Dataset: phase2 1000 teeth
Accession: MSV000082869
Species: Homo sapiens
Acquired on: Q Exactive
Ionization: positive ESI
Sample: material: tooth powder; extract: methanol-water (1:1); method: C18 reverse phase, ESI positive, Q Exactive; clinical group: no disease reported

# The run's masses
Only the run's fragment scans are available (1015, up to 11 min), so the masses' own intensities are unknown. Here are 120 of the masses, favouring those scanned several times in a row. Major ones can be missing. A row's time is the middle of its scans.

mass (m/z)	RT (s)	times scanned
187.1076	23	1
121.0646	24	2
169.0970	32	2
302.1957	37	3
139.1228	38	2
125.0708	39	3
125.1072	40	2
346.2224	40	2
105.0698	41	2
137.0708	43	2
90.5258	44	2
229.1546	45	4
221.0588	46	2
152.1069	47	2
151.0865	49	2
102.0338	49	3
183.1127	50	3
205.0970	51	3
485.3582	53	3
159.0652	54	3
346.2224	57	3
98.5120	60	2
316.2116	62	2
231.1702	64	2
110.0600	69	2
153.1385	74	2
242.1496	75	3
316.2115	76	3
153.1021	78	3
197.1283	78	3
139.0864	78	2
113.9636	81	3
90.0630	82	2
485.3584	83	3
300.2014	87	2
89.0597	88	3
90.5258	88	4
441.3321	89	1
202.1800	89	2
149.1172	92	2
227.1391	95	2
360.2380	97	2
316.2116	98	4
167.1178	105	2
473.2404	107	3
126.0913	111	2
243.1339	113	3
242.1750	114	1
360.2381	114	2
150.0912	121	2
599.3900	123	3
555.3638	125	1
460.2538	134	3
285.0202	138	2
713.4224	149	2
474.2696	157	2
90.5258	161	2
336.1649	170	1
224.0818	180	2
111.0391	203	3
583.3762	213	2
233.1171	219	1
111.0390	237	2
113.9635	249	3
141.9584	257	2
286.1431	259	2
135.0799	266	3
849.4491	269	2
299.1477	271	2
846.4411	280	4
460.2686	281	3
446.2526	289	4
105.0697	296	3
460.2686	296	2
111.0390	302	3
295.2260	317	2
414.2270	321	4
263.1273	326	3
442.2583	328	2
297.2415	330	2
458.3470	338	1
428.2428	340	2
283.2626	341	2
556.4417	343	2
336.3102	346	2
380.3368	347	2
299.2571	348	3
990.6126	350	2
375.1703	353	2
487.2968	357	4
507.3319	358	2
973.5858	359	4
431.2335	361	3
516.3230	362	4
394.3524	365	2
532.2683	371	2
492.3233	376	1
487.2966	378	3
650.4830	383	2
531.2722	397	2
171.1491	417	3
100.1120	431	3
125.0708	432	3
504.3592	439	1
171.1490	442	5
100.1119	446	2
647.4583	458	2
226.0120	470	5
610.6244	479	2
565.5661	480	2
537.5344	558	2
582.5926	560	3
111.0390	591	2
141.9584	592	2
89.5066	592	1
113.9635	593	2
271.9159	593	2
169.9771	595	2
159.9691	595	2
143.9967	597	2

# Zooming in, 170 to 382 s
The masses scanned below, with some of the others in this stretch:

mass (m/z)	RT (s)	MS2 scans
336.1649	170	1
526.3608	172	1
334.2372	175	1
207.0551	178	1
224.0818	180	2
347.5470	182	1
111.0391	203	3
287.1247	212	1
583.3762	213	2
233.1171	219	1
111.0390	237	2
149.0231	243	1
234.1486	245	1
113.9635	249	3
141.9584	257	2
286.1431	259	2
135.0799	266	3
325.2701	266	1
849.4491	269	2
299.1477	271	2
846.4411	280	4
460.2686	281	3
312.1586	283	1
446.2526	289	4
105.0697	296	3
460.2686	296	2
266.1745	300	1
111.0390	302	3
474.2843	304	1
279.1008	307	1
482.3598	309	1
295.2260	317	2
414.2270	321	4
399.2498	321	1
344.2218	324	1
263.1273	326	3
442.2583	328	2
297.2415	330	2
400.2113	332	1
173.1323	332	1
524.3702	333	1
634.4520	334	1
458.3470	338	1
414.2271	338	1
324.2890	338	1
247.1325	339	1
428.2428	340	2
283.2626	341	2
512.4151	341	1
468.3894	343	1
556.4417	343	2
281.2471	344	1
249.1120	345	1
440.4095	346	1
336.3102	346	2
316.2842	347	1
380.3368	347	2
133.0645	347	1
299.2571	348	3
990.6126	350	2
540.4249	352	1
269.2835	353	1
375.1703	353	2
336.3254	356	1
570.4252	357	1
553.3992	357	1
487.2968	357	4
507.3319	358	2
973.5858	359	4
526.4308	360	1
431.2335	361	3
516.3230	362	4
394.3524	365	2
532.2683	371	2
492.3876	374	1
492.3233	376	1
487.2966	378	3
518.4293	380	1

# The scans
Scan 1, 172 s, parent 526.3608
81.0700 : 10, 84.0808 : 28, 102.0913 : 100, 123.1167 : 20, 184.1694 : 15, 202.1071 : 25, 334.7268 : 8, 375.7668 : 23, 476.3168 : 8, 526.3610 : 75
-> Small ions: 123.1167 C9H15+, 102.0913 C5H12NO+, 84.0808 C5H10N+, 81.0700 C6H9+. Possible markers: 84.0808 (lysine or pipecolate immonium).

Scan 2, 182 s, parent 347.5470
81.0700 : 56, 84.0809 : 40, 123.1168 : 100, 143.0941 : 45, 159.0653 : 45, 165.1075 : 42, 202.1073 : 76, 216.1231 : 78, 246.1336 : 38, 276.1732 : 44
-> Small ions: 123.1168 C9H15+, 84.0809 C5H10N+, 81.0700 C6H9+. Possible markers: 84.0809 (lysine or pipecolate immonium).

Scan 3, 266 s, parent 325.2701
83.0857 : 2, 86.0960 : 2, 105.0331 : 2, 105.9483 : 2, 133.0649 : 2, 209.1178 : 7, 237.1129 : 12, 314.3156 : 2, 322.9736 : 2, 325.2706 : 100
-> Small ions: 86.0960 C5H12N+, 83.0857 C6H11+.

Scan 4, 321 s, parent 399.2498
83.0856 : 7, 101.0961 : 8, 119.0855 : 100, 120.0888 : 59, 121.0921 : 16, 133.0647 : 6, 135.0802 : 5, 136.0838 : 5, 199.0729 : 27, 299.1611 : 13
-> Best structure, with high confidence: Tri(butoxyethyl)phosphate, CCCCOCCOP(=O)(OCCOCCCC)OCCOCCCC (C18H39O7P, [M+H]+). (p = 0.92).
Peaks: m/z 299.1611 C12H28O6P+ loss of C6H12O; m/z 199.0729 C6H16O5P+; m/z 135.0802 C9H11O+; m/z 133.0647 C9H9O+; m/z 119.0855 C9H11+; m/z 101.0961 C6H13O+; m/z 83.0856 C6H11+
Chance of each structure for C18H39O7P [M+H]+: Tri(butoxyethyl)phosphate, CCCCOCCOP(=O)(OCCOCCCC)OCCOCCCC, p=92%; not listed, p=8%

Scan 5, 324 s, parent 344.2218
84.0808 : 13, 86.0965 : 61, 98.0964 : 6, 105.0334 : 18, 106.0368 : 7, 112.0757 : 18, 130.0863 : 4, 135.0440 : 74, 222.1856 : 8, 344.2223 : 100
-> C21H29NO3, seen as [M+H]+. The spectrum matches Piperolein B, O=C(CCCCCCC=Cc1ccc2c(c1)OCO2)N1CCCCC1 (MSI level 2).
Peaks: m/z 344.2223 precursor; m/z 222.1856 C14H24NO+ loss of C7H6O2; m/z 135.0440 C8H7O2+; m/z 112.0757 C6H10NO+; m/z 98.0964 C6H12N+; m/z 86.0965 C5H12N+; m/z 84.0808 C5H10N+ tetrahydropyridinium (piperidine type)

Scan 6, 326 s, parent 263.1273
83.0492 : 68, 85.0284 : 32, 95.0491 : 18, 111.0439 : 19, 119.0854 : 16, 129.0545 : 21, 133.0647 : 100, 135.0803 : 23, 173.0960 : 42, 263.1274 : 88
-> The ion is C15H19O4+. (p = 0.99).
Peaks: m/z 263.1274 precursor; m/z 173.0960 C12H13O+ loss of C3H6O3; m/z 135.0803 C9H11O+ loss of C6H8O3; m/z 133.0647 C9H9O+ loss of C6H10O3; m/z 129.0545 C6H9O3+ loss of C9H10O; m/z 119.0854 C9H11+ loss of C6H8O4; m/z 111.0439 C6H7O2+ loss of C9H12O2; m/z 95.0491 C6H7O+ loss of C9H12O3; m/z 85.0284 C4H5O2+ loss of C11H14O2; m/z 83.0492 C5H7O+ loss of C10H12O3

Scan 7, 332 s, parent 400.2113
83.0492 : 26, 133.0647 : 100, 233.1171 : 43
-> Ion C23H30NO5+, likely [M+NH4]+ of C23H26O5; structure open. (p = 0.95).
Peaks: m/z 233.1171 C14H17O3+ loss of C9H13NO2; m/z 133.0647 C9H9O+; m/z 83.0492 C5H7O+

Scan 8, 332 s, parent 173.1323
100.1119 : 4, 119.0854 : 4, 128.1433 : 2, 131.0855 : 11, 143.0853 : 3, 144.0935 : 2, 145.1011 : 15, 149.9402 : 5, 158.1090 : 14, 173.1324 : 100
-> The ion is C13H17+. (p = 1.00).
Peaks: m/z 173.1324 precursor; m/z 158.1090 C12H14+•; m/z 145.1011 C11H13+ loss of C2H4; m/z 144.0935 C11H12+•; m/z 143.0853 C11H11+ loss of C2H6; m/z 131.0855 C10H11+ loss of C3H6; m/z 119.0854 C9H11+ loss of C4H6

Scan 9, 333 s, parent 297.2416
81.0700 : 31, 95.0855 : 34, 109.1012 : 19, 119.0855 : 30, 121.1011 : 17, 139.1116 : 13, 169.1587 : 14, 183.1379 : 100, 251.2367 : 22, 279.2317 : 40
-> The ion is C18H33O3+. (p = 1.00).
Peaks: m/z 279.2317 C18H31O2+ loss of H2O; m/z 251.2367 C17H31O+ loss of CH2O2; m/z 183.1379 C11H19O2+ loss of C7H14O; m/z 169.1587 C11H21O+ loss of C7H12O2; m/z 139.1116 C9H15O+ loss of C9H18O2; m/z 121.1011 C9H13+ loss of C9H20O3; m/z 119.0855 C9H11+; m/z 109.1012 C8H13+ loss of C10H20O3; m/z 95.0855 C7H11+; m/z 81.0700 C6H9+

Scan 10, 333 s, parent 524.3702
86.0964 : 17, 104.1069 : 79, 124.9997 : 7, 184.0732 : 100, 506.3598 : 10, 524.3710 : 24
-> Fragments are those of a lysophosphatidylcholine. Mass fits LPC 18:0, C26H54NO7P, as [M+H]+. The spectrum gives chain length, not branching or attachment site.
Peaks: m/z 524.3710 precursor; m/z 506.3598 C26H53NO6P+ loss of H2O; m/z 184.0732 C5H15NO4P+; m/z 124.9997 C2H6O4P+; m/z 104.1069 C5H14NO+; m/z 86.0964 C5H12N+

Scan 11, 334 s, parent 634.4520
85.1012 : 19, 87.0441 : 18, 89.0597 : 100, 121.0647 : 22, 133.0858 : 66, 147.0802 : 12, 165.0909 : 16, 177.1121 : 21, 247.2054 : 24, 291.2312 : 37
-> Neutral formula C33H60O10 ([M+NH4]+); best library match Nonoxynol-9, SMILES C(CCCCCCCC)c1ccc(OCCOCCOCCOCCOCCOCCOCCOCCOCCO)cc1.
Peaks: m/z 291.2312 C19H31O2+; m/z 247.2054 C17H27O+; m/z 177.1121 C8H17O4+; m/z 165.0909 C10H13O2+; m/z 147.0802 C10H11O+; m/z 133.0858 C6H13O3+; m/z 121.0647 C8H9O+; m/z 89.0597 C4H9O2+; m/z 87.0441 C4H7O2+; m/z 85.1012 C6H13+

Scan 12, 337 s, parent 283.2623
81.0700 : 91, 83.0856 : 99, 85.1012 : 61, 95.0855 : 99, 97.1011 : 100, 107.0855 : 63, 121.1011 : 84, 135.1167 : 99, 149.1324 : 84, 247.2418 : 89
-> The ion is C18H35O2+. (p = 1.00).
Peaks: m/z 247.2418 C18H31+ loss of 2 H2O; m/z 149.1324 C11H17+; m/z 135.1167 C10H15+; m/z 121.1011 C9H13+; m/z 107.0855 C8H11+; m/z 97.1011 C7H13+ loss of C11H22O2; m/z 95.0855 C7H11+ loss of C11H24O2; m/z 85.1012 C6H13+ loss of C12H22O2; m/z 83.0856 C6H11+; m/z 81.0700 C6H9+

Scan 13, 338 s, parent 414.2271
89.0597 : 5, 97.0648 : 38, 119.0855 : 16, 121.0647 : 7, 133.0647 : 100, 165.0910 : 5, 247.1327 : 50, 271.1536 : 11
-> The ion is C24H32NO5+. (p = 0.96).
Peaks: m/z 271.1536 C14H23O5+ loss of C10H9N; m/z 247.1327 C15H19O3+ loss of C9H13NO2; m/z 165.0910 C10H13O2+; m/z 133.0647 C9H9O+; m/z 121.0647 C8H9O+; m/z 119.0855 C9H11+; m/z 97.0648 C6H9O+

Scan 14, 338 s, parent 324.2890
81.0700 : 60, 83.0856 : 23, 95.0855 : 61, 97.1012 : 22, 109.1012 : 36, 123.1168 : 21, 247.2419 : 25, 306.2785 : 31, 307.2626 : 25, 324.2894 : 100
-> The ion is C20H38NO2+. (p = 0.99).
Peaks: m/z 324.2894 precursor; m/z 307.2626 C20H35O2+ loss of NH3; m/z 306.2785 C20H36NO+ loss of H2O; m/z 247.2419 C18H31+ loss of C2H7NO2; m/z 123.1168 C9H15+; m/z 109.1012 C8H13+; m/z 97.1012 C7H13+; m/z 95.0855 C7H11+; m/z 83.0856 C6H11+; m/z 81.0700 C6H9+

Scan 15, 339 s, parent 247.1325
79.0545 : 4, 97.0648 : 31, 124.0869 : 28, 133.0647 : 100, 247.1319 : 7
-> The ion is C15H19O3+. (p = 0.99). Class: Benzene and substituted derivatives.
Peaks: m/z 247.1319 precursor; m/z 133.0647 C9H9O+ loss of C6H10O2; m/z 97.0648 C6H9O+ loss of C9H10O2; m/z 79.0545 C6H7+ loss of C9H12O3
Chance of each structure for C15H18O3 [M+H]+: (2-oxocyclohexyl) 3,5-dimethylbenzoate, Cc1cc(C)cc(C(=O)OC2CCCCC2=O)c1, p=9%; (2-oxocyclohexyl) 2,6-dimethylbenzoate, Cc1cccc(C)c1C(=O)OC1CCCCC1=O, p=3%; not listed, p=88%

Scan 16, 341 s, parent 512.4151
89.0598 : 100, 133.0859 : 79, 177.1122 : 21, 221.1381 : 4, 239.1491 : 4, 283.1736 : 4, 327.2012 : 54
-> Ion C26H58NO8+, likely [M+NH4]+ of C26H54O8; structure open. (p = 0.96). Class: Organooxygen compounds.
Peaks: m/z 327.2012 C14H31O8+ loss of C12H27N; m/z 283.1736 C12H27O7+; m/z 239.1491 C10H23O6+; m/z 221.1381 C10H21O5+; m/z 177.1122 C8H17O4+; m/z 133.0859 C6H13O3+; m/z 89.0598 C4H9O2+

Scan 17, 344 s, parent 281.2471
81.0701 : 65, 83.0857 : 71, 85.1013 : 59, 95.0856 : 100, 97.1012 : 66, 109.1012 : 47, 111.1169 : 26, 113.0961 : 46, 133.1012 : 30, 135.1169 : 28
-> The ion is C18H33O2+. (p = 1.00). Class: Fatty Acyls.
Peaks: m/z 135.1169 C10H15+ loss of C8H18O2; m/z 133.1012 C10H13+; m/z 113.0961 C7H13O+ loss of C11H20O; m/z 111.1169 C8H15+ loss of C10H18O2; m/z 109.1012 C8H13+ loss of C10H20O2; m/z 97.1012 C7H13+ loss of C11H20O2; m/z 95.0856 C7H11+ loss of C11H22O2; m/z 85.1013 C6H13+ loss of C12H20O2; m/z 83.0857 C6H11+ loss of C12H22O2; m/z 81.0701 C6H9+

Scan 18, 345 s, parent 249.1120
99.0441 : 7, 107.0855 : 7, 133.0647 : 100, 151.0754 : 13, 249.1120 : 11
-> The ion is C14H17O4+. (p = 1.00).
Peaks: m/z 249.1120 precursor; m/z 151.0754 C9H11O2+ loss of C5H6O2; m/z 133.0647 C9H9O+ loss of C5H8O3; m/z 107.0855 C8H11+ loss of C6H6O4; m/z 99.0441 C5H7O2+ loss of C9H10O2

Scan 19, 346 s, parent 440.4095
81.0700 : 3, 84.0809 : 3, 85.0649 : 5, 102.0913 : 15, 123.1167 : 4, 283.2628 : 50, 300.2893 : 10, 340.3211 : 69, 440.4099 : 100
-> Ion C27H54NO3+, likely [M+H]+ of C27H53NO3; structure open. (p = 0.98).
Peaks: m/z 440.4099 precursor; m/z 340.3211 C21H42NO2+ loss of C6H12O; m/z 300.2893 C18H38NO2+ loss of C9H16O; m/z 283.2628 C18H35O2+ loss of C9H19NO; m/z 123.1167 C9H15+; m/z 102.0913 C5H12NO+; m/z 85.0649 C5H9O+; m/z 84.0809 C5H10N+; m/z 81.0700 C6H9+
Chance of each structure for C27H53NO3 [M+H]+: CCCCCCCCCCCCCCCC(=O)OCCN1C(C)(C)CC(O)CC1(C)C (in silico), p=20%; not listed, p=80%

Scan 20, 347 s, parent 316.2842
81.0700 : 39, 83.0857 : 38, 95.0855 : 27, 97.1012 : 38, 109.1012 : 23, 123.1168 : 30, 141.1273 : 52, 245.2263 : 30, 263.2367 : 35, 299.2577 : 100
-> The ion is C18H38NO3+. (p = 1.00).
Peaks: m/z 299.2577 C18H35O3+ loss of NH3; m/z 263.2367 C18H31O+ loss of 2 H2O + NH3; m/z 245.2263 C18H29+; m/z 141.1273 C9H17O+ loss of C9H21NO2; m/z 123.1168 C9H15+; m/z 109.1012 C8H13+; m/z 97.1012 C7H13+; m/z 95.0855 C7H11+; m/z 83.0857 C6H11+; m/z 81.0700 C6H9+

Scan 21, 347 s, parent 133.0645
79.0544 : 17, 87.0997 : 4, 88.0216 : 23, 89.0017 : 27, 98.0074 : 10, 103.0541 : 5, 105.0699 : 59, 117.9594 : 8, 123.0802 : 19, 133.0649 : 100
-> The ion is C9H9O+. (p = 1.00).
Peaks: m/z 133.0649 precursor; m/z 105.0699 C8H9+ loss of CO; m/z 103.0541 C8H7+ loss of CH2O; m/z 79.0544 C6H7+ loss of C3H2O

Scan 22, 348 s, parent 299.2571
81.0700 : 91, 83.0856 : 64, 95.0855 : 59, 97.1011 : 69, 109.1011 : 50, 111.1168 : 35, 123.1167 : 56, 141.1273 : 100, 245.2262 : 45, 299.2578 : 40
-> The ion is C18H35O3+. (p = 1.00).
Peaks: m/z 299.2578 precursor; m/z 245.2262 C18H29+ loss of 3 H2O; m/z 141.1273 C9H17O+ loss of C9H18O2; m/z 123.1167 C9H15+ loss of C9H20O3; m/z 111.1168 C8H15+ loss of C10H20O3; m/z 109.1011 C8H13+ loss of C10H22O3; m/z 97.1011 C7H13+; m/z 95.0855 C7H11+; m/z 83.0856 C6H11+; m/z 81.0700 C6H9+

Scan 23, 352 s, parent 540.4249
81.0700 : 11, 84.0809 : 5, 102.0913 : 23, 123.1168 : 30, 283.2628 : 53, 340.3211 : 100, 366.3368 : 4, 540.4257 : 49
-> The ion is C31H58NO6+. (p = 0.99).
Peaks: m/z 540.4257 precursor; m/z 366.3368 C23H44NO2+ loss of C8H14O4; m/z 340.3211 C21H42NO2+; m/z 283.2628 C18H35O2+; m/z 123.1168 C9H15+; m/z 102.0913 C5H12NO+; m/z 84.0809 C5H10N+; m/z 81.0700 C6H9+

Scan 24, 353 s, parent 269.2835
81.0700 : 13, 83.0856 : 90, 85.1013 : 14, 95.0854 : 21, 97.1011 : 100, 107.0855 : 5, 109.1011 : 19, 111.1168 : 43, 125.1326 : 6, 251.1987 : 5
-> A weak lead: FOH 18:1, C18H36O, [M+H]+. (p = 0.51).
Peaks: m/z 125.1326 C9H17+ loss of C9H20O; m/z 111.1168 C8H15+ loss of C10H22O; m/z 109.1011 C8H13+; m/z 97.1011 C7H13+ loss of C11H24O; m/z 95.0854 C7H11+; m/z 85.1013 C6H13+ loss of C12H24O; m/z 83.0856 C6H11+ loss of C12H26O; m/z 81.0700 C6H9+

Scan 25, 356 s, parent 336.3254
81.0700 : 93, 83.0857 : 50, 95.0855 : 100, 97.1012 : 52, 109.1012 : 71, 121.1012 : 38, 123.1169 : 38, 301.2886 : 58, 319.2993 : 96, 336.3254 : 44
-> Ion C22H42NO+, likely [M+H]+ of C22H41NO; structure open. (p = 0.95).
Peaks: m/z 336.3254 precursor; m/z 319.2993 C22H39O+ loss of NH3; m/z 301.2886 C22H37+ loss of H2O + NH3; m/z 123.1169 C9H15+; m/z 121.1012 C9H13+; m/z 109.1012 C8H13+; m/z 97.1012 C7H13+; m/z 95.0855 C7H11+; m/z 83.0857 C6H11+; m/z 81.0700 C6H9+

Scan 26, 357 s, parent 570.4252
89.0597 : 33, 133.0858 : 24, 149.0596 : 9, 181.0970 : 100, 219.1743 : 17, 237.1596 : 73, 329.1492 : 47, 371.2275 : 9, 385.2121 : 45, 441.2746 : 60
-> [M+NH4]+ of C34H52N2O4. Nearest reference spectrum Antioxidant 1024, CC(C)(C)c1cc(CCC(=O)NNC(=O)CCc2cc(C(C)(C)C)c(O)c(C(C)(C)C)c2)cc(C(C)(C)C)c1O; the fit is partial, so an isomer is as likely.
Peaks: m/z 441.2746 C26H37N2O4+ loss of C8H19N; m/z 385.2121 C22H29N2O4+ loss of C12H27N; m/z 329.1492 C18H21N2O4+; m/z 237.1596 C13H21N2O2+; m/z 219.1743 C15H23O+; m/z 181.0970 C9H13N2O2+; m/z 149.0596 C9H9O2+

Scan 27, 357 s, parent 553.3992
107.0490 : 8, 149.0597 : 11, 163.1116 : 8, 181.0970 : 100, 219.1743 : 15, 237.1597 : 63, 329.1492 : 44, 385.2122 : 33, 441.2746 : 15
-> Comes out with scan 26, and the two masses fit one molecule, C34H52N2O4, as [M+NH4]+ there and [M+H]+ here. Neutral formula C34H52N2O4 ([M+H]+); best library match Antioxidant 1024, SMILES CC(C)(C)c1cc(CCC(=O)NNC(=O)CCc2cc(C(C)(C)C)c(O)c(C(C)(C)C)c2)cc(C(C)(C)C)c1O.
Peaks: m/z 441.2746 C26H37N2O4+ loss of C8H16; m/z 385.2122 C22H29N2O4+ loss of C12H24; m/z 329.1492 C18H21N2O4+; m/z 237.1597 C13H21N2O2+; m/z 219.1743 C15H23O+; m/z 181.0970 C9H13N2O2+; m/z 163.1116 C11H15O+; m/z 149.0597 C9H9O2+

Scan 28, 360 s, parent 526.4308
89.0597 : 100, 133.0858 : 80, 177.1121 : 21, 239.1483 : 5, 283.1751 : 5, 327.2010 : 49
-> Ion C27H60NO8+, likely [M+NH4]+ of C27H56O8; structure open. (p = 0.99).
Peaks: m/z 327.2010 C14H31O8+ loss of C13H29N; m/z 283.1751 C12H27O7+; m/z 239.1483 C10H23O6+
Chance of each structure for C27H56O8 [M+NH4]+: CCCCCCCCCCCCCOCCOCCOCCOCCOCCOCCOCCO, p=19%; CCCCCCCCCCCC(C)OCCOCCOCCOCCOCCOCCOCCO (in silico), p=10%; not listed, p=71%

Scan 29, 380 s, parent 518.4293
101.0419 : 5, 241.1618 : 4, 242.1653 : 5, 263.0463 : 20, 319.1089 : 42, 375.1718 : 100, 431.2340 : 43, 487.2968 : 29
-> Ion formula probably C30H61O4S+. The selected precursor is its M+1 isotope peak.

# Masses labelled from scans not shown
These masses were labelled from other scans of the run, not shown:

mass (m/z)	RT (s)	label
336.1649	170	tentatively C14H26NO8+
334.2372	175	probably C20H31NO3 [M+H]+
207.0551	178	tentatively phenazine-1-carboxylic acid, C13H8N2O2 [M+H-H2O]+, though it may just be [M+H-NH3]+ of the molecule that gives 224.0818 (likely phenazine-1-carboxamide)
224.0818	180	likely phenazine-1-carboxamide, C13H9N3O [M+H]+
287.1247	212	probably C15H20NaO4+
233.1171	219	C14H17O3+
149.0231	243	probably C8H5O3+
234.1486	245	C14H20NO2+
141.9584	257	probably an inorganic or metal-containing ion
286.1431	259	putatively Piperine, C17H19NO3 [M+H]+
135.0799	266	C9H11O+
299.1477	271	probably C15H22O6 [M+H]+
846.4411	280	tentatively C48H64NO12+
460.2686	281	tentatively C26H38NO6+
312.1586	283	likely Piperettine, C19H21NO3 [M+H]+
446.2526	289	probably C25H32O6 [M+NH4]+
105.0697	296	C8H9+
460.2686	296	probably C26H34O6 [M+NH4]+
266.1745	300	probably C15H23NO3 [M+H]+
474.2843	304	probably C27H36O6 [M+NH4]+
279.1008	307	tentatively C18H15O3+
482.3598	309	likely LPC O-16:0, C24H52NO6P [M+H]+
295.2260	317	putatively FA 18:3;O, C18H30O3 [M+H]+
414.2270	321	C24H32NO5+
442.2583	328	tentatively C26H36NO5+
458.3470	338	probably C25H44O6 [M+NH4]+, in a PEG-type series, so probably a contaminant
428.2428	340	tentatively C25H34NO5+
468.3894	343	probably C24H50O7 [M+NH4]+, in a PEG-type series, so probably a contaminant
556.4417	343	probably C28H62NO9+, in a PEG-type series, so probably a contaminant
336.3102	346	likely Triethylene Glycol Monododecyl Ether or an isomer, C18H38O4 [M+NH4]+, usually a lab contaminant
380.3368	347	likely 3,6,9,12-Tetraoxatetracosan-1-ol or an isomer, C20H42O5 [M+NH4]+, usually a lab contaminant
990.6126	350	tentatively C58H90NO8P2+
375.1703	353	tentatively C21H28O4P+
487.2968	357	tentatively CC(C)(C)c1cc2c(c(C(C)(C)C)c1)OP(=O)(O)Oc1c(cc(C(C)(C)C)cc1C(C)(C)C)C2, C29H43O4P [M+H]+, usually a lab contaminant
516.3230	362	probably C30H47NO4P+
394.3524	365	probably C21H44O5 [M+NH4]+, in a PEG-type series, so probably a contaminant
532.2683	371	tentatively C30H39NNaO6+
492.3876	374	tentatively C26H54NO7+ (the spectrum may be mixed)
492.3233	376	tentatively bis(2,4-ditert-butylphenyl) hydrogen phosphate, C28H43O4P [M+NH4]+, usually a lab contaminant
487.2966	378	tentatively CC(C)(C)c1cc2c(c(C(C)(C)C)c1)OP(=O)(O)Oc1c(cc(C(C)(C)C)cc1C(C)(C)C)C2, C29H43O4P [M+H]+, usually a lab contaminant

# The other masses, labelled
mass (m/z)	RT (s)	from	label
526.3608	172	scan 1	unknown
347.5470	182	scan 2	unknown
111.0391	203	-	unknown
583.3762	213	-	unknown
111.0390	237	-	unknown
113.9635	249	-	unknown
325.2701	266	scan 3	unknown
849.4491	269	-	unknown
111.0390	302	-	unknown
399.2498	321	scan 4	Tri(butoxyethyl)phosphate, C18H39O7P [M+H]+, usually a lab contaminant
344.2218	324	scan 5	putatively Piperolein B, C21H29NO3 [M+H]+
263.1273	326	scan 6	C15H19O4+
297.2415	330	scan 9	C18H33O3+
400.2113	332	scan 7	probably C23H26O5 [M+NH4]+
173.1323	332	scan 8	C13H17+
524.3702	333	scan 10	LPC 18:0, C26H54NO7P [M+H]+
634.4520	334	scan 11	putatively Nonoxynol-9, C33H60O10 [M+NH4]+, usually a lab contaminant
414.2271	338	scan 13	C24H32NO5+
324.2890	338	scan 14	C20H38NO2+
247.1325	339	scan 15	C15H19O3+
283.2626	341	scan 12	C18H35O2+
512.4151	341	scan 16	probably C26H54O8 [M+NH4]+, in a PEG-type series, so probably a contaminant
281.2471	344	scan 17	C18H33O2+
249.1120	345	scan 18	C14H17O4+
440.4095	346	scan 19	probably C27H53NO3 [M+H]+
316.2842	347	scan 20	C18H38NO3+
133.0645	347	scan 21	C9H9O+
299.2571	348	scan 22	C18H35O3+
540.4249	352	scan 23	C31H58NO6+
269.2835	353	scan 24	tentatively FOH 18:1, C18H36O [M+H]+
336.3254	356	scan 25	probably C22H41NO [M+H]+
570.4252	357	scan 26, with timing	probably [M+NH4]+ of the molecule that gives 553.3992 (putatively Antioxidant 1024), usually a lab contaminant
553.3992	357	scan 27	putatively Antioxidant 1024, C34H52N2O4 [M+H]+, usually a lab contaminant
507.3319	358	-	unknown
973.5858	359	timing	probably [2M+H]+ of the molecule that gives 487.2968 (C29H43O4P), usually a lab contaminant
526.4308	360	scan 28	probably C27H56O8 [M+NH4]+, in a PEG-type series, so probably a contaminant
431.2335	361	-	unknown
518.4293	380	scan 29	perhaps an isotope peak of C30H61O4S+

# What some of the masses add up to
- At 357 s, 2 masses probably come from one molecule, putatively Antioxidant 1024 (C34H52N2O4), usually a lab contaminant: 553.3992 [M+H]+ and 570.4252 [M+NH4]+.
- At 357 s, 2 masses probably come from one molecule, tentatively CC(C)(C)c1cc2c(c(C(C)(C)C)c1)OP(=O)(O)Oc1c(cc(C(C)(C)C)cc1C(C)(C)C)C2 (C29H43O4P), usually a lab contaminant: 487.2968 [M+H]+ and 973.5858 [2M+H]+.